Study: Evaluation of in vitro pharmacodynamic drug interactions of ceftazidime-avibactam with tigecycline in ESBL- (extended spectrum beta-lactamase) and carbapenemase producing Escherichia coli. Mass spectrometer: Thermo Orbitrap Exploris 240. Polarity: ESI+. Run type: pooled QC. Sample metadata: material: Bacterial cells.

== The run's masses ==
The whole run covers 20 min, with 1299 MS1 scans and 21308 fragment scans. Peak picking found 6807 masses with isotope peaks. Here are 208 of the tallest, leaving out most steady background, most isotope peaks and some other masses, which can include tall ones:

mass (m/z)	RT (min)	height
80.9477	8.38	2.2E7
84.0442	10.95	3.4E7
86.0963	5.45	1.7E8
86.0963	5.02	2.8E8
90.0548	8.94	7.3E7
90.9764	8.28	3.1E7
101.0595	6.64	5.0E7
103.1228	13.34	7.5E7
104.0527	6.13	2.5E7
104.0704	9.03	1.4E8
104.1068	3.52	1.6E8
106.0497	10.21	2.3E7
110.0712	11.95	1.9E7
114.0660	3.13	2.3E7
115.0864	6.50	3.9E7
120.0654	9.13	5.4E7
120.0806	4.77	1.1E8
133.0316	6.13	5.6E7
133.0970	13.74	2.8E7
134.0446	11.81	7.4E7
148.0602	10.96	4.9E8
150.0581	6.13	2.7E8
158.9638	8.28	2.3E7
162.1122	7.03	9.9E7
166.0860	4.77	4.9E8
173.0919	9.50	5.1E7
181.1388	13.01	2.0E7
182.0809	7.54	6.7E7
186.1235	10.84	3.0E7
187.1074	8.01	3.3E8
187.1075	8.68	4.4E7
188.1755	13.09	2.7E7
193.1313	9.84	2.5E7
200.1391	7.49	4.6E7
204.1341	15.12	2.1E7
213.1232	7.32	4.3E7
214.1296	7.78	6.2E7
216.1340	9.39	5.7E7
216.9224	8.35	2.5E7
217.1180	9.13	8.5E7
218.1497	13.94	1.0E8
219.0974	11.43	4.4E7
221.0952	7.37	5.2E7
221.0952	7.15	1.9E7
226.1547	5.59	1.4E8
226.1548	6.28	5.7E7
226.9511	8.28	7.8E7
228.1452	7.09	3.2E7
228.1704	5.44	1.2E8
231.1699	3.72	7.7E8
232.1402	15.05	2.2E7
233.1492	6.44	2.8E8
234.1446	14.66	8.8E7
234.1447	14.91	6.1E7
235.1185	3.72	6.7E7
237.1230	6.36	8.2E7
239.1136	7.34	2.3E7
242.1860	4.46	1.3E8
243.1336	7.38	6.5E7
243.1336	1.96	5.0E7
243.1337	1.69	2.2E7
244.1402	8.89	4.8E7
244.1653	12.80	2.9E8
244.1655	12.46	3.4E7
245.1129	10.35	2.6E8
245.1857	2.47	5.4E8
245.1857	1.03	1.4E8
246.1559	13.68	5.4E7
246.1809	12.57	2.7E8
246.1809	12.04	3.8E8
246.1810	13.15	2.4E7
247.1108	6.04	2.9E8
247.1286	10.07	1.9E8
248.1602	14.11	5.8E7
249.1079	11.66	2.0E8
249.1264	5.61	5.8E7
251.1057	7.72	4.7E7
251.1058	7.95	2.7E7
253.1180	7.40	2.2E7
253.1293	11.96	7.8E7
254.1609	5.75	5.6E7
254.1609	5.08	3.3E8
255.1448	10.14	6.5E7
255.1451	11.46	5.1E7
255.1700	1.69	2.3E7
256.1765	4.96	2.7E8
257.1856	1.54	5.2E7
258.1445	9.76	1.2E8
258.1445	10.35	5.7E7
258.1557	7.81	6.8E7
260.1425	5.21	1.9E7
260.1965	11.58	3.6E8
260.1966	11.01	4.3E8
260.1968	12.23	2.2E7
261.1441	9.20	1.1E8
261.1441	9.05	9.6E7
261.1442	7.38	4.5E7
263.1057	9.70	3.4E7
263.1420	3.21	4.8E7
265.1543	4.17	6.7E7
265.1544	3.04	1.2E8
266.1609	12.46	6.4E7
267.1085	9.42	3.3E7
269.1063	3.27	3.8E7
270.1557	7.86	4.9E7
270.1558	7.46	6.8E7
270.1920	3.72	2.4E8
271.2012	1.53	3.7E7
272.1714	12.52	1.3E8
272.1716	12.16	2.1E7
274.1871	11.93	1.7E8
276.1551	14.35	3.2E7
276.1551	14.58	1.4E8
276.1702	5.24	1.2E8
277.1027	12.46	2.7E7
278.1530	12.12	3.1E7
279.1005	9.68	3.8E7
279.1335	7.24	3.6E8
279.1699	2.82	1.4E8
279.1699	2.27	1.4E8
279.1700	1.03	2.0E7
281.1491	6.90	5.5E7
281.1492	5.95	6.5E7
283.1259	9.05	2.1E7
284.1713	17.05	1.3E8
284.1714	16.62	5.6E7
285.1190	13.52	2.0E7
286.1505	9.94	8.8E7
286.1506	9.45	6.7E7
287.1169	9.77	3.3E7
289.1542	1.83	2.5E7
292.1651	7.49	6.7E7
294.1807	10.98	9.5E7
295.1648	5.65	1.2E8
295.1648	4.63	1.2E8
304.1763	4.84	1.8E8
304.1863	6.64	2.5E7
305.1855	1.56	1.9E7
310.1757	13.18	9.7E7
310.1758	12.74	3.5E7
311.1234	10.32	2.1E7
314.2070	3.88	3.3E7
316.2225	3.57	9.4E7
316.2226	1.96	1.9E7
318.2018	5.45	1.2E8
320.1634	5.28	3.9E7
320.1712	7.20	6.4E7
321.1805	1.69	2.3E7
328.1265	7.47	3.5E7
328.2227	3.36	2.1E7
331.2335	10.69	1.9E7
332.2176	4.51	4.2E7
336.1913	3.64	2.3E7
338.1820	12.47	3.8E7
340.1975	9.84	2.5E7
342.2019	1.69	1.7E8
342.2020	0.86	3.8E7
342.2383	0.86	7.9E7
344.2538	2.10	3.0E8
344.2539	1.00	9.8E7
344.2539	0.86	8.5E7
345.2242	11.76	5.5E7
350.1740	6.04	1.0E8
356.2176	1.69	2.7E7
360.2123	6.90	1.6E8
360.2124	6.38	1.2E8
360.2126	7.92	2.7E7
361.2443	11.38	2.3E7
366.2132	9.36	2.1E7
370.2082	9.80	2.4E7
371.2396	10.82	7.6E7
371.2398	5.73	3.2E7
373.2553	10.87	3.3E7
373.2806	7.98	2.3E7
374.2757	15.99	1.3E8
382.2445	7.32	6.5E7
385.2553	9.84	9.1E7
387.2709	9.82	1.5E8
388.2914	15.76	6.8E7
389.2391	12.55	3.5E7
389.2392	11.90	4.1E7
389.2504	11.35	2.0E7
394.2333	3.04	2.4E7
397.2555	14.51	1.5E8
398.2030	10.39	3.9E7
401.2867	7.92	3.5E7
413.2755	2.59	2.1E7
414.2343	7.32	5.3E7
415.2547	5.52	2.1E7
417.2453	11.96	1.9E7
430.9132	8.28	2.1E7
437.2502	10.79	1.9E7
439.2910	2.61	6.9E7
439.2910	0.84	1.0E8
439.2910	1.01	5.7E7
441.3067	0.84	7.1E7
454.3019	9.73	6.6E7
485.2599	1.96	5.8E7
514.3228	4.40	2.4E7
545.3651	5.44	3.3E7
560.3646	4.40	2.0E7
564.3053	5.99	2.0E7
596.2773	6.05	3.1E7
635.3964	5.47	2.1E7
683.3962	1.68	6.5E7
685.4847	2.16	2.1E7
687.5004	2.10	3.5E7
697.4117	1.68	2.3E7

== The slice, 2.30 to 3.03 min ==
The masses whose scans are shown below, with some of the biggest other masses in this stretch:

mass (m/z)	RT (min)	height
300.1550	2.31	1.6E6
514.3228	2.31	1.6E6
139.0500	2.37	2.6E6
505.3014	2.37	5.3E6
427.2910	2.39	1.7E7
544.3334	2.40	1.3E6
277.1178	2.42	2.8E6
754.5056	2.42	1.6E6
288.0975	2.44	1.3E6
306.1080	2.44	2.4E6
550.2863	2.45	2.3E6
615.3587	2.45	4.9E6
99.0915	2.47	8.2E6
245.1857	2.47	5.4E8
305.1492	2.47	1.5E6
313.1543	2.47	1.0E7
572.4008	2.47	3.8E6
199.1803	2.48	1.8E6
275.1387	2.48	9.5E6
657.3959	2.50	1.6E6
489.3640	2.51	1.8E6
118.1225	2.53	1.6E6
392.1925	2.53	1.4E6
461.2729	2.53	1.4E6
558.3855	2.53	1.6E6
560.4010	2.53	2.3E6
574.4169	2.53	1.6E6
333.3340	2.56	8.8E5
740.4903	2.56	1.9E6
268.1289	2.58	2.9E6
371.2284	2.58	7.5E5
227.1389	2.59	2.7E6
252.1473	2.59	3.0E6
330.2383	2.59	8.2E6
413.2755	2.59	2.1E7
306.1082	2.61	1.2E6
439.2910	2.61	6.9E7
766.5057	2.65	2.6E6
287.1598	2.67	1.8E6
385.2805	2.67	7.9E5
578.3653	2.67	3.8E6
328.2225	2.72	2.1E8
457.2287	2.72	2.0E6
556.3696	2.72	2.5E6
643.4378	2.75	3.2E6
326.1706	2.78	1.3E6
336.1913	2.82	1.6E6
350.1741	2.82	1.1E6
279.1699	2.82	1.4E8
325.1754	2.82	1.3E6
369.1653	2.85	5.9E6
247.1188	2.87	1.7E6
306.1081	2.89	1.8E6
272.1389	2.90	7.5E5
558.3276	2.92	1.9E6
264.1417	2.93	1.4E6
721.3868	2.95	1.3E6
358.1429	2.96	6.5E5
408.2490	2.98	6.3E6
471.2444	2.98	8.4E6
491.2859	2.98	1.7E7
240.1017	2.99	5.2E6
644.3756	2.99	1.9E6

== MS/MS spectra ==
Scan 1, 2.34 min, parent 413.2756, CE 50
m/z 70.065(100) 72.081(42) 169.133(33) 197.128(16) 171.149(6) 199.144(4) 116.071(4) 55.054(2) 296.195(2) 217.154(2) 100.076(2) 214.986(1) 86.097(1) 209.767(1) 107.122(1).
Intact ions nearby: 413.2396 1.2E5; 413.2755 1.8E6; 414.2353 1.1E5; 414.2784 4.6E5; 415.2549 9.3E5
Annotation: C20H37N4O5+; most likely C20H36N4O5 as [M+H]+. No structure assigned. Class: Polypeptides.
Chance of each structure for C20H36N4O5 [M+H]+: CC(C)C(NC(=O)C(NC(=O)C(NC(=O)C1CCCN1)C(C)C)C(C)C)C(=O)O (in silico) 20%; something else 80%
Peak assignments: 199.144 C10H19N2O2+; 197.128 C10H17N2O2+; 171.149 C9H19N2O+; 169.133 C9H17N2O+; 72.081 C4H10N+; 70.065 C4H8N+

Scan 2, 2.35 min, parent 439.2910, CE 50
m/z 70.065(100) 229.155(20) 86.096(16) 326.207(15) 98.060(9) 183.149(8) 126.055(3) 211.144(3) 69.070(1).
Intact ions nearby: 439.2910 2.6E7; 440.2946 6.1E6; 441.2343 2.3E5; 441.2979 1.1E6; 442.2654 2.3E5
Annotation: C22H39N4O5+; most likely C22H38N4O5 as [M+H]+. No structure assigned. Class: Polypeptides.
Chance of each structure for C22H38N4O5 [M+H]+: CC(C)CC(N)C(=O)N1CCCC1C(=O)N1CCCC1C(=O)NC(CC(C)C)C(=O)O 4%; CCC(C)C(NC(=O)C1CCCN1C(=O)C1CCCN1C(=O)C(N)CC(C)C)C(=O)O (in silico) 4%; CCC(C)C(N)C(=O)N1CCCC1C(=O)N1CCCC1C(=O)NC(C(=O)O)C(C)CC (in silico) 3%; CCC(C)C(N)C(=O)N1CCCC1C(=O)N1CCCC1C(=O)NC(CC(C)C)C(=O)O (in silico) 3%; something else 86%
Peak assignments: 326.207 C16H28N3O4+; 229.155 C11H21N2O3+; 183.149 C10H19N2O+; 98.060 C5H8NO+; 86.096 C5H12N+; 70.065 C4H8N+

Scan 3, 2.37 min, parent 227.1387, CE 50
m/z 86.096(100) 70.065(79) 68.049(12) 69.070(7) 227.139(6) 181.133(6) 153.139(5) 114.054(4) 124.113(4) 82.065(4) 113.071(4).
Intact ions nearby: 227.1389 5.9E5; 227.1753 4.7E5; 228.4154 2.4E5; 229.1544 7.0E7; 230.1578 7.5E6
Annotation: C11H19N2O3+; most likely C11H18N2O3 as [M+H]+. No structure assigned.
Chance of each structure for C11H18N2O3 [M+H]+: CCC(C)C1NC(=O)C2C(O)CCN2C1=O 8%; CCC(C)C1NC(=O)C2CCC(O)N2C1=O 5%; cyclo(2-Hydroxy-Pro-Leu), CC(C)CC1NC(=O)C2(O)CCCN2C1=O 4%; Staphyloamide A, CCC(C)C1NC(=O)C2(O)CCCN2C1=O 4%; CC(C)CC1NC(=O)C2C(O)CCN2C1=O 3%; something else 76%
Peak assignments: 227.139 C11H19N2O3+ (precursor); 181.133 C10H17N2O+ (loss of CH2O2); 153.139 C9H17N2+ (loss of C2H2O3); 114.054 C5H8NO2+; 86.096 C5H12N+; 70.065 C4H8N+; 69.070 C5H9+; 68.049 C4H6N+

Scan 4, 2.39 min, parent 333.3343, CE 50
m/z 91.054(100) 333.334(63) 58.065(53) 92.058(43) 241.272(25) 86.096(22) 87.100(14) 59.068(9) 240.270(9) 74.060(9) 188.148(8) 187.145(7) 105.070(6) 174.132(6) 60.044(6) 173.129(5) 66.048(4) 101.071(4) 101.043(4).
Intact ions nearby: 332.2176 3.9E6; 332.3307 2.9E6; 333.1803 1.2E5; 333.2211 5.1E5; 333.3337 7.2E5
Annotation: [M]+ of C23H42N; probably Benzyl-dimethyl-tetradecylammonium, CCCCCCCCCCCCCC[N+](C)(C)Cc1ccccc1 or a near isomer. Class: Benzene and substituted derivatives. What was isolated is the M+1 isotope of that ion.

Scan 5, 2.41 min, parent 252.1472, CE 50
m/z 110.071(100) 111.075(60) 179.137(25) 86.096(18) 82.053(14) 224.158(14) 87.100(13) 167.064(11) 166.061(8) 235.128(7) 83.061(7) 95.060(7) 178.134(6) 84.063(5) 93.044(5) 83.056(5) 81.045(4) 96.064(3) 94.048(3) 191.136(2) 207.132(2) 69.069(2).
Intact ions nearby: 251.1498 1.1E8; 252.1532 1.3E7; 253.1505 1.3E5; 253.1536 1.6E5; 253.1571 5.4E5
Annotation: Low-mass fragments fit 110.071 C5H8N3+, 95.060 C5H7N2+, 86.096 C5H12N+. Possible markers: 110.071 (histidine immonium), 86.096 (leucine or isoleucine immonium). Formula: undetermined. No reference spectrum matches. The spectrum may be mixed.

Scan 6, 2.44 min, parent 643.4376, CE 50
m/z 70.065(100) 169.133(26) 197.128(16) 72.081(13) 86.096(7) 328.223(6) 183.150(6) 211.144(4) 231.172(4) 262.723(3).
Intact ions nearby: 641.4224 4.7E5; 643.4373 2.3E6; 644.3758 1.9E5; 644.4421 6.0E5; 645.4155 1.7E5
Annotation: Ion formula probably C31H59N6O8+.
Peak assignments: 328.223 C16H30N3O4+; 211.144 C11H19N2O2+; 197.128 C10H17N2O2+; 183.150 C10H19N2O+; 169.133 C9H17N2O+; 86.096 C5H12N+; 72.081 C4H10N+; 70.065 C4H8N+

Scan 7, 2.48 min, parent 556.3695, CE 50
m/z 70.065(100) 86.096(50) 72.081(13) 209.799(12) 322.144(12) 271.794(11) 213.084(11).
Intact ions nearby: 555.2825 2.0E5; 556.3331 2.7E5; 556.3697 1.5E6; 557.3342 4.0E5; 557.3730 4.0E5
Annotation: Ion formula probably C27H50N5O7+.
Peak assignments: 86.096 C5H12N+; 72.081 C4H10N+; 70.065 C4H8N+

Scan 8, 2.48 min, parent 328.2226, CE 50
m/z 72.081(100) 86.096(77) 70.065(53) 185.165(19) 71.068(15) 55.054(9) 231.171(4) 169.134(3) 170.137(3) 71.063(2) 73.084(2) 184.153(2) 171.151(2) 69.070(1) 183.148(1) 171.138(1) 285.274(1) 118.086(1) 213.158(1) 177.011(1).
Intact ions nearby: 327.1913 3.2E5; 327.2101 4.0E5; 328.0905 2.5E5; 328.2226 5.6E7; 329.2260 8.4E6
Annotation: C16H30N3O4+; most likely C16H29N3O4 as [M+H]+. No structure assigned.
Peak assignments: 231.171 C11H23N2O3+ (loss of C5H7NO); 185.165 C10H21N2O+; 86.096 C5H12N+; 72.081 C4H10N+; 70.065 C4H8N+; 55.054 C4H7+

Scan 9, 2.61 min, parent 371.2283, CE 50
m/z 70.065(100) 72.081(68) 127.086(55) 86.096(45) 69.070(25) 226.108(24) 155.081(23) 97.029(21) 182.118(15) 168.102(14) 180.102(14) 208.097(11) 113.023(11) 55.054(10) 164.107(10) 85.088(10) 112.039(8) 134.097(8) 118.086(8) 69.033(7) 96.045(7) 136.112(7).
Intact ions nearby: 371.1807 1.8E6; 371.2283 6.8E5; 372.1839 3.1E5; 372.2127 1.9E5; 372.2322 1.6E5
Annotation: C17H31N4O5+; most likely C17H30N4O5 as [M+H]+. No structure assigned. This scan alone may not settle the call. The spectrum may be mixed.
Chance of each structure for C17H30N4O5 [M+H]+: CC(C)C(NC(=O)C(NC(=O)C1CCCN1C(=O)CN)C(C)C)C(=O)O (in silico) 20%; something else 80%
Peak assignments: 226.108 C11H16NO4+; 208.097 C11H14NO3+; 182.118 C10H16NO2+; 180.102 C10H14NO2+; 168.102 C9H14NO2+; 164.107 C10H14NO+; 155.081 C7H11N2O2+; 136.112 C9H14N+; 134.097 C9H12N+; 127.086 C6H11N2O+; 118.086 C5H12NO2+; 113.023 C5H5O3+; 112.039 C5H6NO2+; 97.029 C5H5O2+; 96.045 C5H6NO+; 86.096 C5H12N+; 72.081 C4H10N+; 70.065 C4H8N+; 69.070 C5H9+; 69.033 C4H5O+; 55.054 C4H7+

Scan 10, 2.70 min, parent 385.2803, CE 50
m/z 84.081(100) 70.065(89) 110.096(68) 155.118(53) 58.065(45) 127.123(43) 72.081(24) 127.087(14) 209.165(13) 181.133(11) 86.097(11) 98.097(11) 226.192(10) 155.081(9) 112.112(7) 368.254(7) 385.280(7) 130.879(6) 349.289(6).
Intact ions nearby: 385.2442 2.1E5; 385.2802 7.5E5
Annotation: Ion formula probably C19H37N4O4+.
Peak assignments: 385.280 C19H37N4O4+ (precursor); 368.254 C19H34N3O4+ (loss of NH3); 209.165 C12H21N2O+; 181.133 C10H17N2O+; 155.118 C8H15N2O+; 155.081 C7H11N2O2+; 127.123 C7H15N2+; 127.087 C6H11N2O+; 112.112 C7H14N+; 110.096 C7H12N+; 98.097 C6H12N+; 86.097 C5H12N+; 84.081 C5H10N+; 72.081 C4H10N+; 70.065 C4H8N+; 58.065 C3H8N+

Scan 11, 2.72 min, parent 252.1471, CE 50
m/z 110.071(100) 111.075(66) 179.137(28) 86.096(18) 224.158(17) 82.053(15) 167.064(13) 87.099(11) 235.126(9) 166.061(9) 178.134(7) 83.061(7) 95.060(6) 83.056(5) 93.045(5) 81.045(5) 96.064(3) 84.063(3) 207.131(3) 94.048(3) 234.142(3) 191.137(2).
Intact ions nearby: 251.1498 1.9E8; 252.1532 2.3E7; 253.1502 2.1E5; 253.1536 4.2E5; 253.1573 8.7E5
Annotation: Low-mass fragments fit 110.071 C5H8N3+, 95.060 C5H7N2+, 93.045 C5H5N2+, 86.096 C5H12N+. Possible markers: 110.071 (histidine immonium), 86.096 (leucine or isoleucine immonium). Formula: undetermined. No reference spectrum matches. The spectrum may be mixed.

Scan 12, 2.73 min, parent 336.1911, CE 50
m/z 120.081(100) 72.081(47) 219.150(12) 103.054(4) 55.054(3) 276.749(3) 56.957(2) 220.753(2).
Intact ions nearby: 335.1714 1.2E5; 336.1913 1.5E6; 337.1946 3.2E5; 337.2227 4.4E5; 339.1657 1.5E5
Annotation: C17H26N3O4+; most likely C17H25N3O4 as [M+H]+. No structure assigned.
Peak assignments: 219.150 C13H19N2O+; 120.081 C8H10N+; 103.054 C8H7+; 72.081 C4H10N+

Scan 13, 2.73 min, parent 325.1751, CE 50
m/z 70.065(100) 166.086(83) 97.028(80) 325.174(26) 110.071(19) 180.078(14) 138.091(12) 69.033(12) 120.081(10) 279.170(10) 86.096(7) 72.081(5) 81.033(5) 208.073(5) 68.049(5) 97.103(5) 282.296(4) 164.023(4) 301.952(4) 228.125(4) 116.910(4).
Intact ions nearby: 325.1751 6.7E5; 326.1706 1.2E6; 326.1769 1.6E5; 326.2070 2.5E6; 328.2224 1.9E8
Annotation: C16H25N2O5+; most likely C16H24N2O5 as [M+H]+. No structure assigned.
Peak assignments: 325.174 C16H25N2O5+ (precursor); 279.170 C15H23N2O3+ (loss of CH2O2); 180.078 C10H12O3+•; 166.086 C9H12NO2+; 138.091 C8H12NO+; 120.081 C8H10N+; 97.028 C5H5O2+; 86.096 C5H12N+; 81.033 C5H5O+; 72.081 C4H10N+; 70.065 C4H8N+; 69.033 C4H5O+; 68.049 C4H6N+

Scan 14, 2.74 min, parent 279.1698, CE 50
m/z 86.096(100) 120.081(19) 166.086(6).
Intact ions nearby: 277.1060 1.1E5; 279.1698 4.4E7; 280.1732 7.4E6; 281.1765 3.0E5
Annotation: Tentatively H-Leu-Phe-OH, CC(C)CC(N)C(=O)NC(Cc1ccccc1)C(=O)O or a related isomer (C15H22N2O3, [M+H]+).
Peak assignments: 166.086 C9H12NO2+; 120.081 C8H10N+; 86.096 C5H12N+

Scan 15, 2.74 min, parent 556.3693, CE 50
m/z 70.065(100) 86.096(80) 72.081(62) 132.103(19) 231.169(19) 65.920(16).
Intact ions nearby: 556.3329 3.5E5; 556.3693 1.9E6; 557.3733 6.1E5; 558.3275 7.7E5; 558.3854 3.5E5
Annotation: Ion formula probably C27H50N5O7+.
Peak assignments: 86.096 C5H12N+; 72.081 C4H10N+; 70.065 C4H8N+

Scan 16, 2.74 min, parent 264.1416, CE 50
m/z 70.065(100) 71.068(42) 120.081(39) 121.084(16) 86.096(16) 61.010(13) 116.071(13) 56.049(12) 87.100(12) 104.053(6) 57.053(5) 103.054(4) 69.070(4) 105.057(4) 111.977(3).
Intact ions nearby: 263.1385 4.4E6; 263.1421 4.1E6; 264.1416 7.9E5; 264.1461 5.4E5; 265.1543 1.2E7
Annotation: Ion formula probably C14H19N2O3+. What was isolated is the M+1 isotope of that ion.

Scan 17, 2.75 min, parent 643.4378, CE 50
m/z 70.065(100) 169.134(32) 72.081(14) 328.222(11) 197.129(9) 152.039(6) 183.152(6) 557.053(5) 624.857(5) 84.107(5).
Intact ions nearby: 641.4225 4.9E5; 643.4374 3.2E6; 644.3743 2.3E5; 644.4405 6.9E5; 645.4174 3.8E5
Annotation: Ion formula probably C31H59N6O8+.
Peak assignments: 328.222 C16H30N3O4+; 197.129 C10H17N2O2+; 169.134 C9H17N2O+; 72.081 C4H10N+; 70.065 C4H8N+

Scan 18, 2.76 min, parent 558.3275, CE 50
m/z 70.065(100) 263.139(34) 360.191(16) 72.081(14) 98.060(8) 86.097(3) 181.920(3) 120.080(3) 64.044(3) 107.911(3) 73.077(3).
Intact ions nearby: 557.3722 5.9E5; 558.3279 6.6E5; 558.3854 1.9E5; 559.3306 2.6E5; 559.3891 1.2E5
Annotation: [M+H]+ of C29H43N5O6; probably CC(C)C(N)C(=O)NC(C(=O)N1CCCC1C(=O)N1CCCC1C(=O)NC(Cc1ccccc1)C(=O)O)C(C)C or a near isomer. Class: Polypeptides.
Peak assignments: 360.191 C19H26N3O4+; 263.139 C14H19N2O3+; 98.060 C5H8NO+; 72.081 C4H10N+; 70.065 C4H8N+

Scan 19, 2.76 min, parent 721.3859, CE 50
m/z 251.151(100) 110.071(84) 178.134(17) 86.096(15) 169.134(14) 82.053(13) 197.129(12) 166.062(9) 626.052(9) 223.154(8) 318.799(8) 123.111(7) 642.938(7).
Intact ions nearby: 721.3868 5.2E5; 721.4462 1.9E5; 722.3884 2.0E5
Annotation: Low-mass fragments fit 169.134 C9H17N2O+, 110.071 C5H8N3+, 86.096 C5H12N+. Possible markers: 110.071 (histidine immonium). Formula: undetermined. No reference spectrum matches.

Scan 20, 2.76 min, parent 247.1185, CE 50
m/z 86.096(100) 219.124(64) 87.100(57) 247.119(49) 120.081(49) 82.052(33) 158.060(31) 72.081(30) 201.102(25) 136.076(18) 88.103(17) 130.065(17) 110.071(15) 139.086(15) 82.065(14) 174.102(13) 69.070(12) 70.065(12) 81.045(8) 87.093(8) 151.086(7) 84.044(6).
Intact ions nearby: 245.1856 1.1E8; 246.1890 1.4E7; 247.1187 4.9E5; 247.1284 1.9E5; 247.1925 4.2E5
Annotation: Ion formula probably C12H15N4O2+. The spectrum may be mixed.
Chance of each structure for C12H14N4O2 [M+H]+: O=C1NC(Cc2cnc[nH]2)C(=O)N2C=CCCC12 (in silico) 8%; CC(C)C=c1[nH]c(=O)c(=Cc2c[nH]cn2)nc1O 3%; something else 89%
Peak assignments: 247.119 C12H15N4O2+ (precursor); 219.124 C11H15N4O+ (loss of CO); 174.102 C10H12N3+ (loss of C2H3NO2); 158.060 C10H8NO+ (loss of C2H7N3O); 151.086 C8H11N2O+ (loss of C4H4N2O); 139.086 C7H11N2O+; 136.076 C8H10NO+; 130.065 C9H8N+; 120.081 C8H10N+; 110.071 C5H8N3+; 84.044 C4H6NO+; 82.065 C5H8N+; 81.045 C4H5N2+; 72.081 C4H10N+; 70.065 C4H8N+; 69.070 C5H9+

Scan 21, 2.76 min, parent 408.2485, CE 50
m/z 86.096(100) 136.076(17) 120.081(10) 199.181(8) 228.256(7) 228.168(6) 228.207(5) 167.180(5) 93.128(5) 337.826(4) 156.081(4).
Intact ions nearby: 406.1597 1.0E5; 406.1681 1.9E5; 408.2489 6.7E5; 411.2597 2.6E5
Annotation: C21H34N3O5+; most likely C21H33N3O5 as [M+H]+. No structure assigned. Class: Polypeptides.
Chance of each structure for C21H33N3O5 [M+H]+: Leu-Leu-Tyr, CC(C)CC(N)C(=O)NC(CC(C)C)C(=O)NC(Cc1ccc(O)cc1)C(=O)O 16%; Ile-Leu-Tyr, CCC(C)C(N)C(=O)NC(CC(C)C)C(=O)NC(Cc1ccc(O)cc1)C(=O)O 9%; Leu-Ile-Tyr, CCC(C)C(NC(=O)C(N)CC(C)C)C(=O)NC(Cc1ccc(O)cc1)C(=O)O 6%; Ile-Ile-Tyr, CCC(C)C(N)C(=O)NC(C(=O)NC(Cc1ccc(O)cc1)C(=O)O)C(C)CC 4%; something else 65%
Peak assignments: 228.207 C12H26N3O+; 199.181 C11H23N2O+; 167.180 C12H23+; 156.081 C11H10N+; 136.076 C8H10NO+; 120.081 C8H10N+; 86.096 C5H12N+

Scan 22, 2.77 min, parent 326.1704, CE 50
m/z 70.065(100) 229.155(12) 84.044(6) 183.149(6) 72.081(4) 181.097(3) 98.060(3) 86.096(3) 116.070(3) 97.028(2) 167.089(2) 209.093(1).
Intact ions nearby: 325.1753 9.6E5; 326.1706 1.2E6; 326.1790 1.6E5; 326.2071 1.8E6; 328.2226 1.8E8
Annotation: C15H24N3O5+; most likely C15H23N3O5 as [M+H]+. No structure assigned. The spectrum may be mixed.
Chance of each structure for C15H23N3O5 [M+H]+: CC(C)C(NC(=O)C1CCCN1C(=O)C1CCC(=O)N1)C(=O)O (in silico) 10%; something else 90%
Peak assignments: 229.155 C11H21N2O3+ (loss of C4H3NO2); 183.149 C10H19N2O+; 84.044 C4H6NO+; 72.081 C4H10N+; 70.065 C4H8N+

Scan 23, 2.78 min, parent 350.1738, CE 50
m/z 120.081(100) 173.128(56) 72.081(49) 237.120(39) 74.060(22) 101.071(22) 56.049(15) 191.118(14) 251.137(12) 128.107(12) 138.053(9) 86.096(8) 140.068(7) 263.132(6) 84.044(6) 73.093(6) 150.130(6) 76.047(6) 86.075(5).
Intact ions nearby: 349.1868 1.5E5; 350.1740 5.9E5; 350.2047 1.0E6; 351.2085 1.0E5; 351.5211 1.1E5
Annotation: Ion formula probably C14H28N3O5S+. This spectrum alone may not be enough to confirm it. The spectrum may be mixed.
Chance of each structure for C14H27N3O5S [M+H]+: Thr-Val-Met, CSCCC(NC(=O)C(NC(=O)C(N)C(C)O)C(C)C)C(=O)O 28%; something else 72%
Peak assignments: 191.118 C11H15N2O+; 173.128 C8H17N2O2+; 128.107 C7H14NO+; 120.081 C8H10N+; 101.071 C4H9N2O+; 86.096 C5H12N+; 84.044 C4H6NO+; 74.060 C3H8NO+; 72.081 C4H10N+; 56.049 C3H6N+

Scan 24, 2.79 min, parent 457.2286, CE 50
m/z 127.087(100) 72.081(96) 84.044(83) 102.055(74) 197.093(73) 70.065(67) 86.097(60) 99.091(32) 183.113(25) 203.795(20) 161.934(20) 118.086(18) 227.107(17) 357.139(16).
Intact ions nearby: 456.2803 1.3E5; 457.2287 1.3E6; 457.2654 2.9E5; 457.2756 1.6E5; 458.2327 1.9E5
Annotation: Low-mass fragments fit 127.087 C6H11N2O+, 118.086 C5H12NO2+, 102.055 C4H8NO2+, 99.091 C5H11N2+, 86.097 C5H12N+, 84.044 C4H6NO+, 72.081 C4H10N+, 70.065 C4H8N+. Possible markers: 86.097 (leucine or isoleucine immonium), 84.044 (glutamate or glutamine fragment), 70.065 (proline immonium). Formula: undetermined. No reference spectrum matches.

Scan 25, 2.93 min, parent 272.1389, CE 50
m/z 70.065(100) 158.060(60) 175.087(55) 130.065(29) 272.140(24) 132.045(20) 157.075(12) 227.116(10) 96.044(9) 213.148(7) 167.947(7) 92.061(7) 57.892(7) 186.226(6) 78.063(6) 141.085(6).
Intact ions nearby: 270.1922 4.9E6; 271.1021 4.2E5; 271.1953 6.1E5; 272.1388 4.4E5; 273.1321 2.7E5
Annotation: C15H18N3O2+; most likely C15H17N3O2 as [M+H]+. No structure assigned. Class: Carboxylic acids and derivatives.
Peak assignments: 272.140 C15H18N3O2+ (precursor); 175.087 C10H11N2O+ (loss of C5H7NO); 158.060 C10H8NO+; 157.075 C10H9N2+; 132.045 C8H6NO+; 130.065 C9H8N+; 96.044 C5H6NO+; 70.065 C4H8N+

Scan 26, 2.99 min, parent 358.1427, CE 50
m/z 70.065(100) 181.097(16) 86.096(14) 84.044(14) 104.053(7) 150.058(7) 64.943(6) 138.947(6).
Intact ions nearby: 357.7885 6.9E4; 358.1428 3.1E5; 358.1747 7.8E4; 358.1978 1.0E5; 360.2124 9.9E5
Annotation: C15H24N3O5S+; most likely C15H23N3O5S as [M+H]+. No structure assigned.
Chance of each structure: Glu-Pro-Met, CSCCC(NC(=O)C1CCCN1C(=O)C(N)CCC(=O)O)C(=O)O as [M+H-H2O]+ 12%; CSCCC(NC(=O)C1CCCN1C(=O)C1CCC(=O)N1)C(=O)O as [M+H]+ (in silico) 12%; something else 76%
Peak assignments: 181.097 C9H13N2O2+; 150.058 C5H12NO2S+; 104.053 C4H10NS+; 86.096 C5H12N+; 84.044 C4H6NO+; 70.065 C4H8N+

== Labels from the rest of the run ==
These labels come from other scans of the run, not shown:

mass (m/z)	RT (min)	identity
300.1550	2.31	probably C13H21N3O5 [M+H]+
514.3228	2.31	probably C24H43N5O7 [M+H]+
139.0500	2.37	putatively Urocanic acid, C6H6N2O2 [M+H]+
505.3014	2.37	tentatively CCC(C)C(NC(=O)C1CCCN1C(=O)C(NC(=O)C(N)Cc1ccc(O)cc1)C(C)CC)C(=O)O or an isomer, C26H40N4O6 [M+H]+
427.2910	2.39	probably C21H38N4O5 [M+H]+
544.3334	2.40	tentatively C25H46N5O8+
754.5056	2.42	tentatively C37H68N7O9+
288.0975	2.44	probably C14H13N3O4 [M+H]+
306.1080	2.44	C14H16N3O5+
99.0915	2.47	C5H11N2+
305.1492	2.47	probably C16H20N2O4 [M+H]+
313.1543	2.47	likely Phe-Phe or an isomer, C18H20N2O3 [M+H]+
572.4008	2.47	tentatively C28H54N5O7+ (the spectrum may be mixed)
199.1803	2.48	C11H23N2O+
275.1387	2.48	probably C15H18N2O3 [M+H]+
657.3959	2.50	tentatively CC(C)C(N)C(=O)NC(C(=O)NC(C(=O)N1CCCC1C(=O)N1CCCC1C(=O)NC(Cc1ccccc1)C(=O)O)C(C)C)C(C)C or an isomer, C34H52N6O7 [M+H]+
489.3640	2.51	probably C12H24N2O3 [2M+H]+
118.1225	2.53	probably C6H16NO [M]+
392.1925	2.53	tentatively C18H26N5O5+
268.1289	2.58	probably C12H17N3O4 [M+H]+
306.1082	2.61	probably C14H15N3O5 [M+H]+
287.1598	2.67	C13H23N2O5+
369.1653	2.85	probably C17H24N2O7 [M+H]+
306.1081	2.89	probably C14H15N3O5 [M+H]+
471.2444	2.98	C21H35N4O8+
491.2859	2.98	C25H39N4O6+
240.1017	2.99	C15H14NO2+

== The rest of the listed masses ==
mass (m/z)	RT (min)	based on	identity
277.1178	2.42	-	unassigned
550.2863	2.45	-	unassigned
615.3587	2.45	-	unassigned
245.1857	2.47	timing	probably [M+H]+ of the molecule that gives 489.3640 (C12H24N2O3)
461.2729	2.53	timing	probably [M+Na]+ of the molecule that gives 439.2910 (C22H38N4O5)
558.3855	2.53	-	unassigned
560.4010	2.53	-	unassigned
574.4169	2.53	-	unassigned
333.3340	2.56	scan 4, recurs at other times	perhaps an isotope peak of C23H42N+ (perhaps background, or a peak's tail)
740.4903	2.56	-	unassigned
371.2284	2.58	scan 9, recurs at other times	probably C17H30N4O5 [M+H]+ (the spectrum may be mixed) (perhaps background, or a peak's tail)
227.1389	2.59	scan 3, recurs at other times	probably C11H18N2O3 [M+H]+ (perhaps background, or a peak's tail)
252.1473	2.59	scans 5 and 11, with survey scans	probably an isotope peak of 251.1499
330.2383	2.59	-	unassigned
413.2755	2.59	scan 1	probably C20H36N4O5 [M+H]+
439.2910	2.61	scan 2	probably C22H38N4O5 [M+H]+
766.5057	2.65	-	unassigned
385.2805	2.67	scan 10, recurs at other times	tentatively C19H37N4O4+ (perhaps background, or a peak's tail)
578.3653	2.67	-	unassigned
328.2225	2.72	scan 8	probably C16H29N3O4 [M+H]+
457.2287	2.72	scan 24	unassigned
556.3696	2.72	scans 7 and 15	tentatively C27H50N5O7+
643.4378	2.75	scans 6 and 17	tentatively C31H59N6O8+
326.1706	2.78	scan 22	probably C15H23N3O5 [M+H]+ (the spectrum may be mixed)
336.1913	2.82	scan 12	probably C17H25N3O4 [M+H]+
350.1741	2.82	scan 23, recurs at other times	tentatively C14H28N3O5S+ (the spectrum may be mixed) (perhaps background, or a peak's tail)
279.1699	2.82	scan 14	tentatively H-Leu-Phe-OH or an isomer, C15H22N2O3 [M+H]+
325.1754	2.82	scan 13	probably C16H24N2O5 [M+H]+
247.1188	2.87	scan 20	tentatively C12H15N4O2+ (the spectrum may be mixed)
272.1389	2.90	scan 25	probably C15H17N3O2 [M+H]+
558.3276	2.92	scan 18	likely CC(C)C(N)C(=O)NC(C(=O)N1CCCC1C(=O)N1CCCC1C(=O)NC(Cc1ccccc1)C(=O)O)C(C)C or an isomer, C29H43N5O6 [M+H]+
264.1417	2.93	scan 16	perhaps an isotope peak of C14H19N2O3+
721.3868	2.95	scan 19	unassigned
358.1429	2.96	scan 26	probably C15H23N3O5S [M+H]+
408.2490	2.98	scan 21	probably C21H33N3O5 [M+H]+
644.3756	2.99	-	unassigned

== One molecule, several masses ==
- At 2.51 min, 2 masses probably come from one molecule, C12H24N2O3: 489.3640 [2M+H]+ and 245.1857 [M+H]+.
- At 2.61 min, 2 masses probably come from one molecule, C22H38N4O5: 439.2910 [M+H]+ and 461.2729 [M+Na]+.